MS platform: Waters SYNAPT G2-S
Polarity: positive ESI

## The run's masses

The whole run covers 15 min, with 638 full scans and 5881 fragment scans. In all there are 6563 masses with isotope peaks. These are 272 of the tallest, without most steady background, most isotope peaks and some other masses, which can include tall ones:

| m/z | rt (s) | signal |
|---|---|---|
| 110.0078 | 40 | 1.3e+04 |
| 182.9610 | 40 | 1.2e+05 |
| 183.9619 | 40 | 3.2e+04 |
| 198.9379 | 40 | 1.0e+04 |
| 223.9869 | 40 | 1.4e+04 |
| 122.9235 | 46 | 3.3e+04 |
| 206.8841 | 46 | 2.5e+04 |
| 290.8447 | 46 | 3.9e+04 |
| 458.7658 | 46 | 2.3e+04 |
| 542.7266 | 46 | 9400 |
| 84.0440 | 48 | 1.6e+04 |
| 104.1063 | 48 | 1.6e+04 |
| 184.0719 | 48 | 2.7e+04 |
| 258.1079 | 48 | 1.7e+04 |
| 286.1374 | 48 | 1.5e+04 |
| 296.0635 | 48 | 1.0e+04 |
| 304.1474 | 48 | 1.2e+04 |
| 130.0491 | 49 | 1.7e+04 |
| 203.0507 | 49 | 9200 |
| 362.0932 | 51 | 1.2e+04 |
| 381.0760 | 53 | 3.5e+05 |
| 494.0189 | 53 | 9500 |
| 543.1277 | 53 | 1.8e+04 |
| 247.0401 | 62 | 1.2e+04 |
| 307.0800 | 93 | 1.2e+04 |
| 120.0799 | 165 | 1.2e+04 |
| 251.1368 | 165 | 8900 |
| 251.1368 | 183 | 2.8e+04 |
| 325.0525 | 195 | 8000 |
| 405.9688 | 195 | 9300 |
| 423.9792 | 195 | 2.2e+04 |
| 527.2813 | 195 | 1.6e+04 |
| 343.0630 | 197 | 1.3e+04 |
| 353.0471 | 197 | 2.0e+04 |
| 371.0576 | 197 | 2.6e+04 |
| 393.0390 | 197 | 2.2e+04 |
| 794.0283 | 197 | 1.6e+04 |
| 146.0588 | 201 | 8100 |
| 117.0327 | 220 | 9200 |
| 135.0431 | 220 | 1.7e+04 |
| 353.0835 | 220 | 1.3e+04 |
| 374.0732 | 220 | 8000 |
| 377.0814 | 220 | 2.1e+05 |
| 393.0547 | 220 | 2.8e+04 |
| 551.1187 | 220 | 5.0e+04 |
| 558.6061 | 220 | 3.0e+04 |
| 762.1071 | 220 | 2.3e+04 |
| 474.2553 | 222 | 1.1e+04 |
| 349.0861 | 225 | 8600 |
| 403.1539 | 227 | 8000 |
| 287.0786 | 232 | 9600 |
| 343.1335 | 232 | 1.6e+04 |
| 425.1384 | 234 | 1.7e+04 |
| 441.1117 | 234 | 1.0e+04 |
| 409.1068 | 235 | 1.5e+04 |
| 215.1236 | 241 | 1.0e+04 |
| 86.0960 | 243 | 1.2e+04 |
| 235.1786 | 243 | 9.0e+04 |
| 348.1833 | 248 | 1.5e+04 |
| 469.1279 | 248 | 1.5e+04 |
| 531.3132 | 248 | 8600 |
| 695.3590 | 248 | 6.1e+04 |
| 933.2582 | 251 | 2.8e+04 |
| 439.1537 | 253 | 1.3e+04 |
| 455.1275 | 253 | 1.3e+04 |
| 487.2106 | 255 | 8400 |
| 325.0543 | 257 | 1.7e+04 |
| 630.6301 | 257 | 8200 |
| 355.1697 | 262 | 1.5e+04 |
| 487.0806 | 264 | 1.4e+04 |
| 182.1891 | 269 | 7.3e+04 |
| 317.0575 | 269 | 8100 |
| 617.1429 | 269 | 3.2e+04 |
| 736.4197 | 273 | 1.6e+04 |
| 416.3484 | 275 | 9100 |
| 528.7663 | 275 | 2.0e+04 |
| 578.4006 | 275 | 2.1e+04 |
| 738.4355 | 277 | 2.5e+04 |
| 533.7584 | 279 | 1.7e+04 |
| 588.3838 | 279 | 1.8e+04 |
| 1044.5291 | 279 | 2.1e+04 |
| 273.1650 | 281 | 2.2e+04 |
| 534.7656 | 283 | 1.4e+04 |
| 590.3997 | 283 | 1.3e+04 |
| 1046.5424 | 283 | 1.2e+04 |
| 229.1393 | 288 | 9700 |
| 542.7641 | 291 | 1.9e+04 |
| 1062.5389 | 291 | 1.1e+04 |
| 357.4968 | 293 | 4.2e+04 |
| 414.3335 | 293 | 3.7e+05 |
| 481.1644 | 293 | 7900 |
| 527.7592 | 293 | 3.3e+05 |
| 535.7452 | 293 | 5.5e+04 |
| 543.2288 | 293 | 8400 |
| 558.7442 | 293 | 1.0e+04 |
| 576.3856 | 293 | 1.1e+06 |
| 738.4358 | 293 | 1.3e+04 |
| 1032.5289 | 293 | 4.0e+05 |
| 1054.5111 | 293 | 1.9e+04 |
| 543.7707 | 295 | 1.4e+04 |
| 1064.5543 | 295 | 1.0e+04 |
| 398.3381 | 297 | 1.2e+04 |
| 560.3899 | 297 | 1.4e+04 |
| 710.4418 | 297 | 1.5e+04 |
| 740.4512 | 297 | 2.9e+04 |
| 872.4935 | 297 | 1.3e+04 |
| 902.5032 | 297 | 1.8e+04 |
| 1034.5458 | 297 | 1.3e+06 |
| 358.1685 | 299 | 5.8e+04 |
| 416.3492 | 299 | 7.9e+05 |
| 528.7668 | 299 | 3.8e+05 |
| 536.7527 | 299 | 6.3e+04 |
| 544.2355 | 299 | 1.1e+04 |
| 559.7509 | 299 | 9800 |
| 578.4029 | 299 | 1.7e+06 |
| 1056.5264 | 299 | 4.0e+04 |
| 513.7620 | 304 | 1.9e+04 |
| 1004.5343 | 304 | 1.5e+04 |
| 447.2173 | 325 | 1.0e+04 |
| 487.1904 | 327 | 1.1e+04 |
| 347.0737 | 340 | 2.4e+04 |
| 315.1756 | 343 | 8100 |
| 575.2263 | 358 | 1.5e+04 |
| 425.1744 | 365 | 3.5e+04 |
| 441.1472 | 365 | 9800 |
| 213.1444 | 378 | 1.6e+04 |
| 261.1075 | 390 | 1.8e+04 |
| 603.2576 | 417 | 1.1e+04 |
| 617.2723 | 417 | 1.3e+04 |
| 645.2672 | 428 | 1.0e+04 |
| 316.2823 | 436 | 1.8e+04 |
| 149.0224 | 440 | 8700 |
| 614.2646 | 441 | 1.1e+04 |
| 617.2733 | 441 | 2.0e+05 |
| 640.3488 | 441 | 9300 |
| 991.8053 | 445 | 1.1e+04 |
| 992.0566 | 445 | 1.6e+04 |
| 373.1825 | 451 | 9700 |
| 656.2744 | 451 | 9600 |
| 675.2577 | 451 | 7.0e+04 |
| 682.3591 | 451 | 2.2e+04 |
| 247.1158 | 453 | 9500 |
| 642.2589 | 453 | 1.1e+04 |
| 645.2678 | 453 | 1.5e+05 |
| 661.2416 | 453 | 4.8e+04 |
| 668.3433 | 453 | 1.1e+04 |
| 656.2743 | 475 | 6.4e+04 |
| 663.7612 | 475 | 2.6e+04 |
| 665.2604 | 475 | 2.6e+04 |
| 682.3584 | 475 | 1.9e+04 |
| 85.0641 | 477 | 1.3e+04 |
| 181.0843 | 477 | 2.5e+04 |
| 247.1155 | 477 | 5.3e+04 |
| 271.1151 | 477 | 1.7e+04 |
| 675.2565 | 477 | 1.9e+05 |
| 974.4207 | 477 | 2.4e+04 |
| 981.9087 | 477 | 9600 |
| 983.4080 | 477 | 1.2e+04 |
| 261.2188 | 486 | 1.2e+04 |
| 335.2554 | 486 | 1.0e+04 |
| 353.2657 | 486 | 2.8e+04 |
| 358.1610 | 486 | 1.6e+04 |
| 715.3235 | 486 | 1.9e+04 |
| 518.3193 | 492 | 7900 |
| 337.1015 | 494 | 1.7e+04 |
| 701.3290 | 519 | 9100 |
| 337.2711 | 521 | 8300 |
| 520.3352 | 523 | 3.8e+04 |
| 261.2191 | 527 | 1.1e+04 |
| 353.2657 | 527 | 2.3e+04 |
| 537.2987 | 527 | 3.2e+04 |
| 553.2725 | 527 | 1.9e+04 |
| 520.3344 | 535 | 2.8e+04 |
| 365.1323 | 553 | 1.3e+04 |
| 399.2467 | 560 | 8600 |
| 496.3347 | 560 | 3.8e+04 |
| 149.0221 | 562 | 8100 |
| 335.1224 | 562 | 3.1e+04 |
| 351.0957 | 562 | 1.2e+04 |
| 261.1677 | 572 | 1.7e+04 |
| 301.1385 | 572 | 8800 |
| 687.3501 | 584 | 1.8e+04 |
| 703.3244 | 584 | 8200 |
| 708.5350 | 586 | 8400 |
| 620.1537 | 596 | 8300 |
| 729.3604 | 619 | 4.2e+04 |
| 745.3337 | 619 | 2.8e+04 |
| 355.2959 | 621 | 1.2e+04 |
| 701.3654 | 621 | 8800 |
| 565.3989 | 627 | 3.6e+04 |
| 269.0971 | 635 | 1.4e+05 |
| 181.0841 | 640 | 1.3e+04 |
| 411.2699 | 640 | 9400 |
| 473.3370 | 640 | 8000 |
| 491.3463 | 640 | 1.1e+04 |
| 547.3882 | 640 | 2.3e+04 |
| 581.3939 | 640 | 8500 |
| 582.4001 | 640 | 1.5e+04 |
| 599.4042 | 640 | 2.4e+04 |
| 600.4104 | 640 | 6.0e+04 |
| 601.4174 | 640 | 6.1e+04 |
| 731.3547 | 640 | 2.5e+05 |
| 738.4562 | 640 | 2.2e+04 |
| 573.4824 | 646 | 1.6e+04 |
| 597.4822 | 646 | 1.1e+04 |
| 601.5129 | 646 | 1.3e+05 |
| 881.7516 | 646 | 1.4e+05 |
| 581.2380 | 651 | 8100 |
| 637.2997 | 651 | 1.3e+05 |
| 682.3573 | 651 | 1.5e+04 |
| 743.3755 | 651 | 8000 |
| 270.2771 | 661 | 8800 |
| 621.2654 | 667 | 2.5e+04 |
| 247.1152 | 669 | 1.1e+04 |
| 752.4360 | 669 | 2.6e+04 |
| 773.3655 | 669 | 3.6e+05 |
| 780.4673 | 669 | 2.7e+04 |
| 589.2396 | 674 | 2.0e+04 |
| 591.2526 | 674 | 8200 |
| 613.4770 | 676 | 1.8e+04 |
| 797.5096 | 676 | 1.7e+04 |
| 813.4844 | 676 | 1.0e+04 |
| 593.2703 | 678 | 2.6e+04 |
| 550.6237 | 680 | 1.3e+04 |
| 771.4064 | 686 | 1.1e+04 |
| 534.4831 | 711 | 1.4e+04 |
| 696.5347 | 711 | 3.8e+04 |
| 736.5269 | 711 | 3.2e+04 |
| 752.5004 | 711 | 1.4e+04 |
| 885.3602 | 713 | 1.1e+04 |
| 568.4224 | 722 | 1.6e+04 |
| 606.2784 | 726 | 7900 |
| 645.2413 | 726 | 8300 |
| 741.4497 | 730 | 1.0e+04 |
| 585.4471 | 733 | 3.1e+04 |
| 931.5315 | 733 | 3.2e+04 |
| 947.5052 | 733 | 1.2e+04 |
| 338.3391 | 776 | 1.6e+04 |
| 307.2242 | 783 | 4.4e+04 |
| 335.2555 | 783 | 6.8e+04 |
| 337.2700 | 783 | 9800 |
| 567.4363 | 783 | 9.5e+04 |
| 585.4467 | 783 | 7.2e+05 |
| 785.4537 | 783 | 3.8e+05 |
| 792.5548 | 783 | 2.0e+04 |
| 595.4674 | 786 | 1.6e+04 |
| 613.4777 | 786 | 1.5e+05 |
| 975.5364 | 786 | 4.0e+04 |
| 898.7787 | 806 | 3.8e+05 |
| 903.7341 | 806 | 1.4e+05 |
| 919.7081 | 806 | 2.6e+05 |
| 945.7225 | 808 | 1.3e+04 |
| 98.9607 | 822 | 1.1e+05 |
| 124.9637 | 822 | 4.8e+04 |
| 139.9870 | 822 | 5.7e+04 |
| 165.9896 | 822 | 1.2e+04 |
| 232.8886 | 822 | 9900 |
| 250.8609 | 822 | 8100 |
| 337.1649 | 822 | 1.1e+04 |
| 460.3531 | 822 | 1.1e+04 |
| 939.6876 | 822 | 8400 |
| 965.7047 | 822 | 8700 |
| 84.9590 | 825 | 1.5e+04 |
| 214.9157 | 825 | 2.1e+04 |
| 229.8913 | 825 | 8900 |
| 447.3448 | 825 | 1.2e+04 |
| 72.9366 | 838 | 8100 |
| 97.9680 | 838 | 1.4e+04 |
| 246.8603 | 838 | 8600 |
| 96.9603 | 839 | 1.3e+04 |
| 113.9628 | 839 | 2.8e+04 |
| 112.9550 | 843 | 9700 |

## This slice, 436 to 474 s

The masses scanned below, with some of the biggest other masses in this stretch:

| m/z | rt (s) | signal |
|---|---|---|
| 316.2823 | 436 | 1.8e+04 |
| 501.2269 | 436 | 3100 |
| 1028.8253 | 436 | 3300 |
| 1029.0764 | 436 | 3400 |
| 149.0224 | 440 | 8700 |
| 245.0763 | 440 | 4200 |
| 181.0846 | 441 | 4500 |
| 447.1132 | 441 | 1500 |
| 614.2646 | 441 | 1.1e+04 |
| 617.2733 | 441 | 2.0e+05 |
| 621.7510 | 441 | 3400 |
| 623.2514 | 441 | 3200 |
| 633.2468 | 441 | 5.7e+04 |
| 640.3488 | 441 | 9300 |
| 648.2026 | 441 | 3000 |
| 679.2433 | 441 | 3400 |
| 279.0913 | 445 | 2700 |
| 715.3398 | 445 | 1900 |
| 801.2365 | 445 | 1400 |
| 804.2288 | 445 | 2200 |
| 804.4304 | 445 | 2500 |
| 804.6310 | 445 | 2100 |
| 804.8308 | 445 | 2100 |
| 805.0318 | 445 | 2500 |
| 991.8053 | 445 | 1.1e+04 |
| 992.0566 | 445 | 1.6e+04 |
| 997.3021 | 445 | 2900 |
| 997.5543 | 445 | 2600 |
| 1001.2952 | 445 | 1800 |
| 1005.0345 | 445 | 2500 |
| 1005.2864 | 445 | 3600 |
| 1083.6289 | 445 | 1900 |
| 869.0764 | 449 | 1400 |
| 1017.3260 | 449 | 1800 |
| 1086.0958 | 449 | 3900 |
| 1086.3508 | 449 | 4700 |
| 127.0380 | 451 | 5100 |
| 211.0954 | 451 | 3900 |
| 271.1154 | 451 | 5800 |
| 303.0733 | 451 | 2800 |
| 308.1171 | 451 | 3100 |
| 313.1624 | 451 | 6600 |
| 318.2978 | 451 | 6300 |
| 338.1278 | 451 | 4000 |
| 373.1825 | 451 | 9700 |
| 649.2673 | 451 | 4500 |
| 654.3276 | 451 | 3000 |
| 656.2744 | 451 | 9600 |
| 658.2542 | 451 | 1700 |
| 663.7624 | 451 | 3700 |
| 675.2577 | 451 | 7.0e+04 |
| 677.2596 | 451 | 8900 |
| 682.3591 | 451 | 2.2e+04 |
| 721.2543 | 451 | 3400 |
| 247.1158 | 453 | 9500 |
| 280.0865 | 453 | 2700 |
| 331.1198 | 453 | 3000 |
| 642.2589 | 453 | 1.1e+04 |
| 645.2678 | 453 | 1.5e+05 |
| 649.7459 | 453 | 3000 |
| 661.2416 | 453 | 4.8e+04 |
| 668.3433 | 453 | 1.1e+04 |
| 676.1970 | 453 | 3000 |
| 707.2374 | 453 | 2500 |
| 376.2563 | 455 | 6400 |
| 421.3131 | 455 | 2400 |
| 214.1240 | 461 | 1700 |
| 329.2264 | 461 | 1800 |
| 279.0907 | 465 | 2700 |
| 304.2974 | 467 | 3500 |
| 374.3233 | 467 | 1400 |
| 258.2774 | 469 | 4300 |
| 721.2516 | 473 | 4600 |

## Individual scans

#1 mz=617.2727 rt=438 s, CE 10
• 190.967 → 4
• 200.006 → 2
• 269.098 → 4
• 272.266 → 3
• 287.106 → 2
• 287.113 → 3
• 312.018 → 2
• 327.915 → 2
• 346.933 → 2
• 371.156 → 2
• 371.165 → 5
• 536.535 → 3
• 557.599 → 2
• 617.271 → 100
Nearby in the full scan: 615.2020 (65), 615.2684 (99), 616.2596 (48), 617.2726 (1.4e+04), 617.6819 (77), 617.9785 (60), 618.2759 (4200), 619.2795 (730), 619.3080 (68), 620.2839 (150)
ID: Ion formula probably C27H46NaO14+.

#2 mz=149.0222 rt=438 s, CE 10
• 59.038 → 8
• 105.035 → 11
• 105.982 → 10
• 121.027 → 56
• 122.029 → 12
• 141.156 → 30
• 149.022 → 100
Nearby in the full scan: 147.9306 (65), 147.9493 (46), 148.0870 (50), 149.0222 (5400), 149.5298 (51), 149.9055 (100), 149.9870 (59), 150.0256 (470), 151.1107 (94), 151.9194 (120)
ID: Ion formula probably C8H5O3+. A better scan would help confirm this.

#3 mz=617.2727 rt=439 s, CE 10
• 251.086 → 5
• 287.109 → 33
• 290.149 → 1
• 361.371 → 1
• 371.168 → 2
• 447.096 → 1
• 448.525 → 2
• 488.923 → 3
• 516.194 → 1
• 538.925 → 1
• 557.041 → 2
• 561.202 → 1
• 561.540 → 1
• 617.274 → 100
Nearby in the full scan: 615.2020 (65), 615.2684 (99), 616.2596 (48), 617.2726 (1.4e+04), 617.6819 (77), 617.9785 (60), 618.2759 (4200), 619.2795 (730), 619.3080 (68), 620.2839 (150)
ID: Ion formula probably C27H46NaO14+. Likely class: Saccharolipids.
Annotated peaks:
- 251.086 C20H11+
- 287.109 C11H20NaO7+
- 617.274 C27H46NaO14+ precursor
Candidates for C27H46O14 [M+Na]+, with the chance of each:
- 0.20 CC(C)CC(=O)OC1C(O)C(CO)OC(OC2(CO)OC(CO)C(OC(=O)CC(C)C)C2OC(=O)CC(C)C)C1O
- 0.13 CCC(C)C(=O)OC1C(O)C(OC2(CO)OC(CO)C(O)C2OC(=O)CC(C)C)OC(CO)C1OC(=O)CC(C)C
- 0.05 CC(C)CC(=O)OCC1OC(OC2(CO)OC(CO)C(OC(=O)CC(C)C)C2OC(=O)CC(C)C)C(O)C(O)C1O
- 0.62 not listed

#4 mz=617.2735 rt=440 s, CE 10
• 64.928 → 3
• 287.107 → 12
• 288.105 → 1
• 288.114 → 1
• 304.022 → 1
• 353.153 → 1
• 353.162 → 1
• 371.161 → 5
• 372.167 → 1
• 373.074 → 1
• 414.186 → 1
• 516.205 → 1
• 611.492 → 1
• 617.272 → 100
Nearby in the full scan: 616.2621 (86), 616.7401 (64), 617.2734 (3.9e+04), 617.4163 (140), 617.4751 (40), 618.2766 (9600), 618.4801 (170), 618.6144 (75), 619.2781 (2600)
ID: Ion formula probably C27H46NaO14+. A better scan would help confirm this.
Annotated peaks:
- 373.074 C13H18NaO11+
- 617.272 C27H46NaO14+ precursor
Candidates for C27H46O14 [M+Na]+, with the chance of each:
- 0.15 CC(C)CC(=O)OC1C(O)C(CO)OC(OC2(CO)OC(CO)C(OC(=O)CC(C)C)C2OC(=O)CC(C)C)C1O
- 0.09 CCC(C)C(=O)OC1C(O)C(OC2(CO)OC(CO)C(O)C2OC(=O)CC(C)C)OC(CO)C1OC(=O)CC(C)C
- 0.03 CC(C)CC(=O)OCC1OC(OC2(CO)OC(CO)C(OC(=O)CC(C)C)C2OC(=O)CC(C)C)C(O)C(O)C1O
- 0.73 not listed

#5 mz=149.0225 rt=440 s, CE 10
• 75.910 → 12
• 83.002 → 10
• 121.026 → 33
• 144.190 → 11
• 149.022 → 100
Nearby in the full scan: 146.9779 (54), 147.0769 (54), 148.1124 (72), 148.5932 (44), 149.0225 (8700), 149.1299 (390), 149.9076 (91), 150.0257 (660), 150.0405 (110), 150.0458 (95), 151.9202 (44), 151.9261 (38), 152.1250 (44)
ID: Ion formula probably C8H5O3+.

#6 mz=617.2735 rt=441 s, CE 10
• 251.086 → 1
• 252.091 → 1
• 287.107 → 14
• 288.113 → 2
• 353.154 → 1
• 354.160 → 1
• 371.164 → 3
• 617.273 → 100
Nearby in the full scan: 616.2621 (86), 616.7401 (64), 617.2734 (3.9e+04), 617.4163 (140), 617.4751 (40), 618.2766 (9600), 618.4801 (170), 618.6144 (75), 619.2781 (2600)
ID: Ion C27H46NaO14+, likely [M+Na]+ of C27H46O14; structure open. Likely class: Saccharolipids.
Annotated peaks:
- 251.086 C20H11+
- 353.154 C16H26NaO7+
- 371.164 C16H28NaO8+
- 617.273 C27H46NaO14+ precursor

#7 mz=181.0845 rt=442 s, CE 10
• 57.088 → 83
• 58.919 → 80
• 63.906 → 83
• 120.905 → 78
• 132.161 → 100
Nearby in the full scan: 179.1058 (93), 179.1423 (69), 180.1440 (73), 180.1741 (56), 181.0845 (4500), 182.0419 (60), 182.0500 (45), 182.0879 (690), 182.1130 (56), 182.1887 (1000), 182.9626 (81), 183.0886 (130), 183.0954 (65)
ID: Ion formula probably C10H13O3+. Much of the strong signal is not assigned to this ion.

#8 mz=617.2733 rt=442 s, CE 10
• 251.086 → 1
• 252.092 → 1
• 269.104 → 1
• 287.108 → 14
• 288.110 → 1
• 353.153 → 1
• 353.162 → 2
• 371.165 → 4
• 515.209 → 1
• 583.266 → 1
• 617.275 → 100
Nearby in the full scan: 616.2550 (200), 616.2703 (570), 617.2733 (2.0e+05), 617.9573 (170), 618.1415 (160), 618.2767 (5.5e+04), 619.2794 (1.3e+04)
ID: Ion C27H46NaO14+, likely [M+Na]+ of C27H46O14; structure open. Likely class: Saccharolipids.
Annotated peaks:
- 251.086 C20H11+
- 287.108 C11H20NaO7+
- 371.165 C16H28NaO8+
- 617.275 C27H46NaO14+ precursor

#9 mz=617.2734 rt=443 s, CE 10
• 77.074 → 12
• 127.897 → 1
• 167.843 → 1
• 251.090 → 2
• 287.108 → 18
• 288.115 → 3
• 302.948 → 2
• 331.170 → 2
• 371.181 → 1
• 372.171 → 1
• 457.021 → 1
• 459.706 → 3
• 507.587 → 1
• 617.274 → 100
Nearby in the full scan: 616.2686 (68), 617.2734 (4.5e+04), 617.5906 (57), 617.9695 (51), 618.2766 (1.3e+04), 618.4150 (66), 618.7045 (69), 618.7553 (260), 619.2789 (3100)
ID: Ion formula probably C27H46NaO14+. Likely class: Saccharolipids.
Annotated peaks:
- 287.108 C11H20NaO7+
- 617.274 C27H46NaO14+ precursor
Candidates for C27H46O14 [M+Na]+, with the chance of each:
- 0.10 CC(C)CC(=O)OC1C(O)C(CO)OC(OC2(CO)OC(CO)C(OC(=O)CC(C)C)C2OC(=O)CC(C)C)C1O
- 0.10 CCC(C)C(=O)OC1C(O)C(OC2(CO)OC(CO)C(O)C2OC(=O)CC(C)C)OC(CO)C1OC(=O)CC(C)C
- 0.03 CC(C)CC(=O)OCC1OC(OC2(CO)OC(CO)C(OC(=O)CC(C)C)C2OC(=O)CC(C)C)C(O)C(O)C1O
- 0.77 not listed

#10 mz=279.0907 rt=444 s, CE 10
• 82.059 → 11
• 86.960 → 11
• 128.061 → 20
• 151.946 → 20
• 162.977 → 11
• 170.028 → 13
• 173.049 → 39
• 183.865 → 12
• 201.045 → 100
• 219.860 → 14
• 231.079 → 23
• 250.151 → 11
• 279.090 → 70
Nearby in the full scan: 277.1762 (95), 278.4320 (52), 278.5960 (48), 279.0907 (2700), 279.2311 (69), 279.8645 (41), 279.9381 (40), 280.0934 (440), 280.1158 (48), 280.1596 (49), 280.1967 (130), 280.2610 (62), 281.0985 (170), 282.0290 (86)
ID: Ranked ion formulas (unconfirmed): C10H20N2O3PS+, score 0.11. Losses from the precursor: C6H6 to 201.045.

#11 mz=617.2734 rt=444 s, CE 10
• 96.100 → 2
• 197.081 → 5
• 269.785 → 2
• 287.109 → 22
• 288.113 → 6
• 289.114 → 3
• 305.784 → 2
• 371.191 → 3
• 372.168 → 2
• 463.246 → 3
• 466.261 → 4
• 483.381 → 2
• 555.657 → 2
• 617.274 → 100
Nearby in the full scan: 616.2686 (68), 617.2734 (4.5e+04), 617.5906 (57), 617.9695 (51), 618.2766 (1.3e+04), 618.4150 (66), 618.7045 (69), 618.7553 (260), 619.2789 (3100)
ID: Ion C27H46NaO14+, likely [M+Na]+ of C27H46O14; structure open. Likely class: Saccharolipids. A better scan would help confirm this.
Annotated peaks:
- 197.081 C10H13O4+
- 287.109 C11H20NaO7+
- 371.191 C15H31O10+
- 617.274 C27H46NaO14+ precursor

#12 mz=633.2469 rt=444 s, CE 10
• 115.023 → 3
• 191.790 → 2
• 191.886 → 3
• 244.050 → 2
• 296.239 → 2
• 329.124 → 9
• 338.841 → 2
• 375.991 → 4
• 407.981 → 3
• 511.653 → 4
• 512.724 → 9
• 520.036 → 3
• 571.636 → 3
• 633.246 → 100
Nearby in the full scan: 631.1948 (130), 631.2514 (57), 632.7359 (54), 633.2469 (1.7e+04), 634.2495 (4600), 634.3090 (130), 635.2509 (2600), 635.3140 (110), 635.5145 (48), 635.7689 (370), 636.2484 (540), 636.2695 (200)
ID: Elutes with scan 6, and the two masses fit one molecule, C27H46O14, as [M+Na]+ there and [M+K]+ here. From this scan alone: Ion formula probably C30H42NaO13+.

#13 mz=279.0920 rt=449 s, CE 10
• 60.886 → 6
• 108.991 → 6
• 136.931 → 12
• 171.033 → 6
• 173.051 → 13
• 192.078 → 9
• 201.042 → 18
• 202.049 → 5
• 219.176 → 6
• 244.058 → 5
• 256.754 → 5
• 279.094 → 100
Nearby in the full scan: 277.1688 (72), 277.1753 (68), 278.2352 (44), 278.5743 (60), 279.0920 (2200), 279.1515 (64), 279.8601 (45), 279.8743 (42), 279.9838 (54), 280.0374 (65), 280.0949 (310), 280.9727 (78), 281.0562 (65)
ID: Ion formula C18H16OP+; adduct and structure open.

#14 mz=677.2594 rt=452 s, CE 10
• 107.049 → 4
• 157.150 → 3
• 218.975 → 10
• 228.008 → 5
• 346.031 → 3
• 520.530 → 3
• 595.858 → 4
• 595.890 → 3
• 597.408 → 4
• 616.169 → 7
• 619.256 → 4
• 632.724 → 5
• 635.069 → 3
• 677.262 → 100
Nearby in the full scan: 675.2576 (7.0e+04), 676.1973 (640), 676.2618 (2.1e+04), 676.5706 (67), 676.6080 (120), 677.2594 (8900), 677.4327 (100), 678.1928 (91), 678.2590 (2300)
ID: Unknown.

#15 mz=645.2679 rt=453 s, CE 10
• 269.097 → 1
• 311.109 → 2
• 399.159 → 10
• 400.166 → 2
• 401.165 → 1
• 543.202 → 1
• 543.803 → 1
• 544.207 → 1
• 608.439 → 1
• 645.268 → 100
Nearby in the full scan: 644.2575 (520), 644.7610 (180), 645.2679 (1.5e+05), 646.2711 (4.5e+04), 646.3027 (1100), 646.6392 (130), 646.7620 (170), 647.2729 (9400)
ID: Ranked ion formulas (unconfirmed): C28H46NaO15+, score 0.40.

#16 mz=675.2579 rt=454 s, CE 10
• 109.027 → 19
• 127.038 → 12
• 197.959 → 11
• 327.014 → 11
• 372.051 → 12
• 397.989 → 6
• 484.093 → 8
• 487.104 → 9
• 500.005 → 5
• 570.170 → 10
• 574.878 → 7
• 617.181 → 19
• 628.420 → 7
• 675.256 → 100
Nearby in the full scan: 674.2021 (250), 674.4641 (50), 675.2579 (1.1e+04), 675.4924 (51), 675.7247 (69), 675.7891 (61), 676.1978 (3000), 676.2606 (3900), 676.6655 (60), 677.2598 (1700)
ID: Ion formula probably C32H44NaO14+.
Annotated peaks:
- 109.027 C6H5O2+
- 127.038 C6H7O3+
- 617.181 C28H34NaO14+ loss of C4H10
- 675.256 C32H44NaO14+ precursor

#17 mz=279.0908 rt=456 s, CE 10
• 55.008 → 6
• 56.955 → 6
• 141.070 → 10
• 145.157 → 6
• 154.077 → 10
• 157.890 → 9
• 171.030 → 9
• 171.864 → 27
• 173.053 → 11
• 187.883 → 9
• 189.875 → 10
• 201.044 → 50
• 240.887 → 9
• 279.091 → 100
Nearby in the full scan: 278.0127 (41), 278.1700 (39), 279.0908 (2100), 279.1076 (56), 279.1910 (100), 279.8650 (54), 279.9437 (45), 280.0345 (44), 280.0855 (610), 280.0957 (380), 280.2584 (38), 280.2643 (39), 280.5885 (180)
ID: Ion formula C18H16OP+; adduct and structure open.

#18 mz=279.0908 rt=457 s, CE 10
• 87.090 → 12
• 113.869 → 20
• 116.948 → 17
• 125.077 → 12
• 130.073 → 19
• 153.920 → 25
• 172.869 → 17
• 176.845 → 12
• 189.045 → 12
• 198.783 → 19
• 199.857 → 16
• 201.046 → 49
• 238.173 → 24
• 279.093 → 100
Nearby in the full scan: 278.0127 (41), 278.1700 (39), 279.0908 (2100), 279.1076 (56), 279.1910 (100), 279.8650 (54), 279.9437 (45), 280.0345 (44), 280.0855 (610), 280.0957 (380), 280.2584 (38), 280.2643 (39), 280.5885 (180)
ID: Likely Triphenylphosphine oxide, O=P(c1ccccc1)(c1ccccc1)c1ccccc1 (C18H15OP, [M+H]+). Much of the strong signal is not assigned to this ion.

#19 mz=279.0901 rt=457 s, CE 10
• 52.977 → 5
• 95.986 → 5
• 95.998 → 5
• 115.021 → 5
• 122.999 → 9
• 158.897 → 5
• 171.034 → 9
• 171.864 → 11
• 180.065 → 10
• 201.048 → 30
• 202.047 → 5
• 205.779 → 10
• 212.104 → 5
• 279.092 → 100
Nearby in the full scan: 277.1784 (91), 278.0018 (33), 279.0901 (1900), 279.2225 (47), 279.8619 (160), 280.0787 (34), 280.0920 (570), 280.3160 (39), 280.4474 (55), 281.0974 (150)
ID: Ion formula C18H16OP+; adduct and structure open.

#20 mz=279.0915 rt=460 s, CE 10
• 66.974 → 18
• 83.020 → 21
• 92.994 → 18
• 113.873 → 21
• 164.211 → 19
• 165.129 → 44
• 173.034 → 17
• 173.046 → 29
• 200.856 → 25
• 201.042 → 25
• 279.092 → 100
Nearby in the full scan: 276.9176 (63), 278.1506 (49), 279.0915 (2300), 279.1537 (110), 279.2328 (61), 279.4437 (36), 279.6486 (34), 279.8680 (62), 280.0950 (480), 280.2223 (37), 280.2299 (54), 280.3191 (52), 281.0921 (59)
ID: Ion formula probably C18H16OP+. Much of the strong signal is not assigned to this ion.

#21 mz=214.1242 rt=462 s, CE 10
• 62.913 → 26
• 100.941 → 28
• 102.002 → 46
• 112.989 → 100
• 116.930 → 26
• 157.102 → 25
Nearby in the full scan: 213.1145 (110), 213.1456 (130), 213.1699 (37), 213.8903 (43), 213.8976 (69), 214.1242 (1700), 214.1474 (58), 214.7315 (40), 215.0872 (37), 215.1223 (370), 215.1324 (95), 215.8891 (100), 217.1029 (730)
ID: Ion formula probably C11H20NOS+. Much of the strong signal is not assigned to this ion.

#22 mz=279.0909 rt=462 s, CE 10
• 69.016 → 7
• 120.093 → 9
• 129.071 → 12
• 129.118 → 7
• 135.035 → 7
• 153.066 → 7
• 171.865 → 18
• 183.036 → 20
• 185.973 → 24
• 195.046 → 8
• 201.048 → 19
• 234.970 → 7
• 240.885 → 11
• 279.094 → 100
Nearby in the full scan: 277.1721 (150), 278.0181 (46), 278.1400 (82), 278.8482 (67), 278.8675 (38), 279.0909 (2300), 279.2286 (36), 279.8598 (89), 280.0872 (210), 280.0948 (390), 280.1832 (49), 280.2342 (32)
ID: Ion formula probably C18H16OP+.

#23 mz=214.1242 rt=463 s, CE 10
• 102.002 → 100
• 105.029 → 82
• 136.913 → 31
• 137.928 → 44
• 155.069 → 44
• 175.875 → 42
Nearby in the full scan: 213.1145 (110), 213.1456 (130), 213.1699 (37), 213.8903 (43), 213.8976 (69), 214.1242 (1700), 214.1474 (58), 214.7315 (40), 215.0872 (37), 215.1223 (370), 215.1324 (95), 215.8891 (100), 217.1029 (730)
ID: Ion formula C11H20NOS+; adduct and structure open. Much of the strong signal is not assigned to this ion.

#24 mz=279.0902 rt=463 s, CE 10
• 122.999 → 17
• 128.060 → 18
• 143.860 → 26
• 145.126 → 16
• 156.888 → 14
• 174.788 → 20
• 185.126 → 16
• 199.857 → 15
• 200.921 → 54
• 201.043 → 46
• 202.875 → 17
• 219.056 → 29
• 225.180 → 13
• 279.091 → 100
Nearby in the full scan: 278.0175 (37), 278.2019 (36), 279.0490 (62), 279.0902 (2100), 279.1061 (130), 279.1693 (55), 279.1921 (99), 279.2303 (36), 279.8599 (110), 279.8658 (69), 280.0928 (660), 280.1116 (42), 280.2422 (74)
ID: Ion formula C18H16OP+; adduct and structure open. A better scan would help confirm this. Much of the strong signal is not assigned to this ion.

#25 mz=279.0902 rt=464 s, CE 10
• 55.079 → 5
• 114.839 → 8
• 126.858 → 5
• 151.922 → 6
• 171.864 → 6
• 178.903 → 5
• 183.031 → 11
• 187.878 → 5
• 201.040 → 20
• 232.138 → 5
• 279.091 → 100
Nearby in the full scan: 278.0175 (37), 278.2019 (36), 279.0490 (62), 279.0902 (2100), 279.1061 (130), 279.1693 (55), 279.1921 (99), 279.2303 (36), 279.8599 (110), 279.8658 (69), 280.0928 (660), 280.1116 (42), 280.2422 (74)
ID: Ion formula probably C18H16OP+.

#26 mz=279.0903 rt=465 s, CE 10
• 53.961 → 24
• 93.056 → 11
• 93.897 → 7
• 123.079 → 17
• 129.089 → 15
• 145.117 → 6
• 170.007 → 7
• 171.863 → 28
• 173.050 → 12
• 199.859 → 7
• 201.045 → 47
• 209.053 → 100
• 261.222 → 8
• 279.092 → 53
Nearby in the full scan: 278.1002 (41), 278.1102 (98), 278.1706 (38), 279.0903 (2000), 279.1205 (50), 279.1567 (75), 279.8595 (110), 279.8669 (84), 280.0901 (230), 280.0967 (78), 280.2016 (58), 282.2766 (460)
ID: Ion formula probably C18H16OP+.

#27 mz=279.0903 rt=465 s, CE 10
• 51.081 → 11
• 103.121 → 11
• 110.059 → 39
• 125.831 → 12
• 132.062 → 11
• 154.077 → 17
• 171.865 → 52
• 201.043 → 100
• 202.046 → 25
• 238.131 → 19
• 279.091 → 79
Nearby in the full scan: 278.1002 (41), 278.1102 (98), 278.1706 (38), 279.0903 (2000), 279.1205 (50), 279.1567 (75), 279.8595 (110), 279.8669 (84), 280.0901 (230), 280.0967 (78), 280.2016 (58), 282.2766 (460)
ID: Ion formula probably C18H16OP+. Much of the strong signal is not assigned to this ion.

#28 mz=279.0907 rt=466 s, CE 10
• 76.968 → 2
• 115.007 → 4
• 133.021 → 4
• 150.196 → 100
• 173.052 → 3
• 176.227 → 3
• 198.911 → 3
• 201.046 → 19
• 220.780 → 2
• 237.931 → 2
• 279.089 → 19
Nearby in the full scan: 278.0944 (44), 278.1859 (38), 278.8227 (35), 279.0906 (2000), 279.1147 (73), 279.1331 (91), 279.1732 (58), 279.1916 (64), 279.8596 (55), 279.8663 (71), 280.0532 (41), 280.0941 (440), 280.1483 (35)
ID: Ion formula probably C18H16OP+. Much of the strong signal is not assigned to this ion.

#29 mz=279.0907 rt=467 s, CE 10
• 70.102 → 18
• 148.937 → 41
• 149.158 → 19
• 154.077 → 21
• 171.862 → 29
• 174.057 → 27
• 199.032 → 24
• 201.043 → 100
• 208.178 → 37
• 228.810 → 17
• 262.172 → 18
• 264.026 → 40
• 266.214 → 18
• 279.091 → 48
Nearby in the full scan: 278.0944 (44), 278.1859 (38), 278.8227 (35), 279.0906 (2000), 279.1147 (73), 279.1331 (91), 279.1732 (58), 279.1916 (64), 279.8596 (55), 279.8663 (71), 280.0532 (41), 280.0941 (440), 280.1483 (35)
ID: Ion formula probably C18H16OP+. Much of the strong signal is not assigned to this ion.

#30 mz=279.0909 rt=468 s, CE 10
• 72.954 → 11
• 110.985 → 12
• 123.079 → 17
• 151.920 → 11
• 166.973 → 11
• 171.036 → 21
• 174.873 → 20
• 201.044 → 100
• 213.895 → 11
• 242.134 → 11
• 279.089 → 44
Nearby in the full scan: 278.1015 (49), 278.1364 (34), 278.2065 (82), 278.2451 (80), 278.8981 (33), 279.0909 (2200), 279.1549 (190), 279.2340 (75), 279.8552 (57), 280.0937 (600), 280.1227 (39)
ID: Ion formula probably C18H16OP+. Much of the strong signal is not assigned to this ion.

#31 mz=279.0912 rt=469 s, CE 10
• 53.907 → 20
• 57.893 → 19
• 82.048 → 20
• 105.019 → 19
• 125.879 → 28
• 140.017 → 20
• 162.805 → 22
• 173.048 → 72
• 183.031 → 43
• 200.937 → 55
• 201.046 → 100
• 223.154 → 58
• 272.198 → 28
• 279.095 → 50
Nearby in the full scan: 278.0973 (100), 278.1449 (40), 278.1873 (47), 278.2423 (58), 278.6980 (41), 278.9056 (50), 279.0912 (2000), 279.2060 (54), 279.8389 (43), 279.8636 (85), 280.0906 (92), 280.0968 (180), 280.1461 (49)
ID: Tentatively Triphenylphosphine oxide, O=P(c1ccccc1)(c1ccccc1)c1ccccc1 or a related isomer (C18H15OP, [M+H]+). Much of the strong signal is not assigned to this ion.

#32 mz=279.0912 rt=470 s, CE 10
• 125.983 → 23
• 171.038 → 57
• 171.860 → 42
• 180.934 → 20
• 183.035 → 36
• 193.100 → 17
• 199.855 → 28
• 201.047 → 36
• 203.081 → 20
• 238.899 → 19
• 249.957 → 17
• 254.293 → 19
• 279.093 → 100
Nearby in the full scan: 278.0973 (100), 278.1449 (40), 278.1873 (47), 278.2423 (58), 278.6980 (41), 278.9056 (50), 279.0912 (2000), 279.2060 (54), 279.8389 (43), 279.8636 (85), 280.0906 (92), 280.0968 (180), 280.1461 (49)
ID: Ion formula probably C18H16OP+. Much of the strong signal is not assigned to this ion.

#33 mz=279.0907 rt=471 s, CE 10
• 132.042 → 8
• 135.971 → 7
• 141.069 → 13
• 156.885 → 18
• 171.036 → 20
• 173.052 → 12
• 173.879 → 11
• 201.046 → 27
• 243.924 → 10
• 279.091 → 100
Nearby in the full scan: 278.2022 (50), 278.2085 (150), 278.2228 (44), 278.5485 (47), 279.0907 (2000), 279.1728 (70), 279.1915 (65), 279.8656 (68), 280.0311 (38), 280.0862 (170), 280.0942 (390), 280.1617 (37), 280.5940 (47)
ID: Tentatively Triphenylphosphine oxide, O=P(c1ccccc1)(c1ccccc1)c1ccccc1 (C18H15OP, [M+H]+).

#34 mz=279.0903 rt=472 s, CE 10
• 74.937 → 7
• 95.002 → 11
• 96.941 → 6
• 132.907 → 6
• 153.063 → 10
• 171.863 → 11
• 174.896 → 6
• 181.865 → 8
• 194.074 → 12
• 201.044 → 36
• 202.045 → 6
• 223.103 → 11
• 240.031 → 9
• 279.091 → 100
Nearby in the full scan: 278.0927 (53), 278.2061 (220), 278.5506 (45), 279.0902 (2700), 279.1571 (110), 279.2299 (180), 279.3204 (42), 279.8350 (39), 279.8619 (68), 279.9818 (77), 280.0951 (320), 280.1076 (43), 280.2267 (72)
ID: Likely Triphenylphosphine oxide, O=P(c1ccccc1)(c1ccccc1)c1ccccc1 (C18H15OP, [M+H]+).

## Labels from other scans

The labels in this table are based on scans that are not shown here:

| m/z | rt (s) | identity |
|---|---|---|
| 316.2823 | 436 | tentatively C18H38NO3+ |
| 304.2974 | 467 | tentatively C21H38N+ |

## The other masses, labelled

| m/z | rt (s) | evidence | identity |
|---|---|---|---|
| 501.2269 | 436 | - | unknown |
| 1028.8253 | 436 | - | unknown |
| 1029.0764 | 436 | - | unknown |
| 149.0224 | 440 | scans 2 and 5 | tentatively C8H5O3+ |
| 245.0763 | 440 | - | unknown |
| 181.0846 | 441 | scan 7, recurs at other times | tentatively C10H13O3+ (the spectrum may be mixed) (perhaps background, or a peak's tail) |
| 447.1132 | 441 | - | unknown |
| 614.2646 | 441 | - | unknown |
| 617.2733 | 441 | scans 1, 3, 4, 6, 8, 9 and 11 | probably C27H46O14 [M+Na]+ |
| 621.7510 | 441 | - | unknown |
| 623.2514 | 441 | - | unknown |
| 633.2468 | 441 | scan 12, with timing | tentatively C30H42NaO13+, though it may just be [M+K]+ of the molecule that gives 617.2733 (C27H46O14) |
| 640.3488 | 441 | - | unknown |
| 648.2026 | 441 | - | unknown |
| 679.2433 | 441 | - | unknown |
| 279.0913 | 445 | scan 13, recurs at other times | probably C18H16OP+ (perhaps background, or a peak's tail) |
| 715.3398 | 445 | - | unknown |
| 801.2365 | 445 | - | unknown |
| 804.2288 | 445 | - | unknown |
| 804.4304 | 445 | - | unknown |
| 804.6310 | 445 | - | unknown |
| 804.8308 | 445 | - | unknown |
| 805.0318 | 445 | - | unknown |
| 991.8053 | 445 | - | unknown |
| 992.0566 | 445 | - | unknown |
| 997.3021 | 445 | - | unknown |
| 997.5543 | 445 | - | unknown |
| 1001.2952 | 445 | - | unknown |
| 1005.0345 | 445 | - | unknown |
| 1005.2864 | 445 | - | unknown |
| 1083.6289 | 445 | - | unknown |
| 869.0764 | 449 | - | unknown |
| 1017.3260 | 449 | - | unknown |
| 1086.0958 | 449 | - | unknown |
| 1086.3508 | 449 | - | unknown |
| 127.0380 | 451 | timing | probably an in-source fragment of the molecule that gives 675.2577 (tentatively C32H44NaO14+) |
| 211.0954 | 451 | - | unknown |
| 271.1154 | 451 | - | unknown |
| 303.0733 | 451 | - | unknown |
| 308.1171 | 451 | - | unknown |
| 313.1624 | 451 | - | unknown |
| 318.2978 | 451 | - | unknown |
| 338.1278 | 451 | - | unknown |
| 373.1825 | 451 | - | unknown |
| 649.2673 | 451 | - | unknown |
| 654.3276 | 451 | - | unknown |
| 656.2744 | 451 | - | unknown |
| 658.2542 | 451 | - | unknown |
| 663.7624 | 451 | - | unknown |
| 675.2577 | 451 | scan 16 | tentatively C32H44NaO14+ |
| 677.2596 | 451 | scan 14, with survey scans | probably an isotope peak of 675.2577 |
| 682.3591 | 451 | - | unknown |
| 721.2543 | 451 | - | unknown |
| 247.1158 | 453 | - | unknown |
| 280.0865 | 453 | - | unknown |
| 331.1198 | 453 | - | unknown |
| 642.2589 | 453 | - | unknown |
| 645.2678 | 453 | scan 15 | unknown |
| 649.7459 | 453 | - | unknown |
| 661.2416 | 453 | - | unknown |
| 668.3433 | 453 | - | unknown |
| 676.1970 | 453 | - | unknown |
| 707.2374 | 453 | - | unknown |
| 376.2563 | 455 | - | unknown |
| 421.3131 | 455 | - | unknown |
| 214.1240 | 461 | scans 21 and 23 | tentatively C11H20NOS+ (the spectrum may be mixed) |
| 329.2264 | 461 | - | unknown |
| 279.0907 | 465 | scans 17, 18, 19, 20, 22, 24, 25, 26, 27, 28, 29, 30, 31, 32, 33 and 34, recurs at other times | likely Triphenylphosphine oxide, C18H15OP [M+H]+ (the spectrum may be mixed), usually a lab contaminant (perhaps background, or a peak's tail) |
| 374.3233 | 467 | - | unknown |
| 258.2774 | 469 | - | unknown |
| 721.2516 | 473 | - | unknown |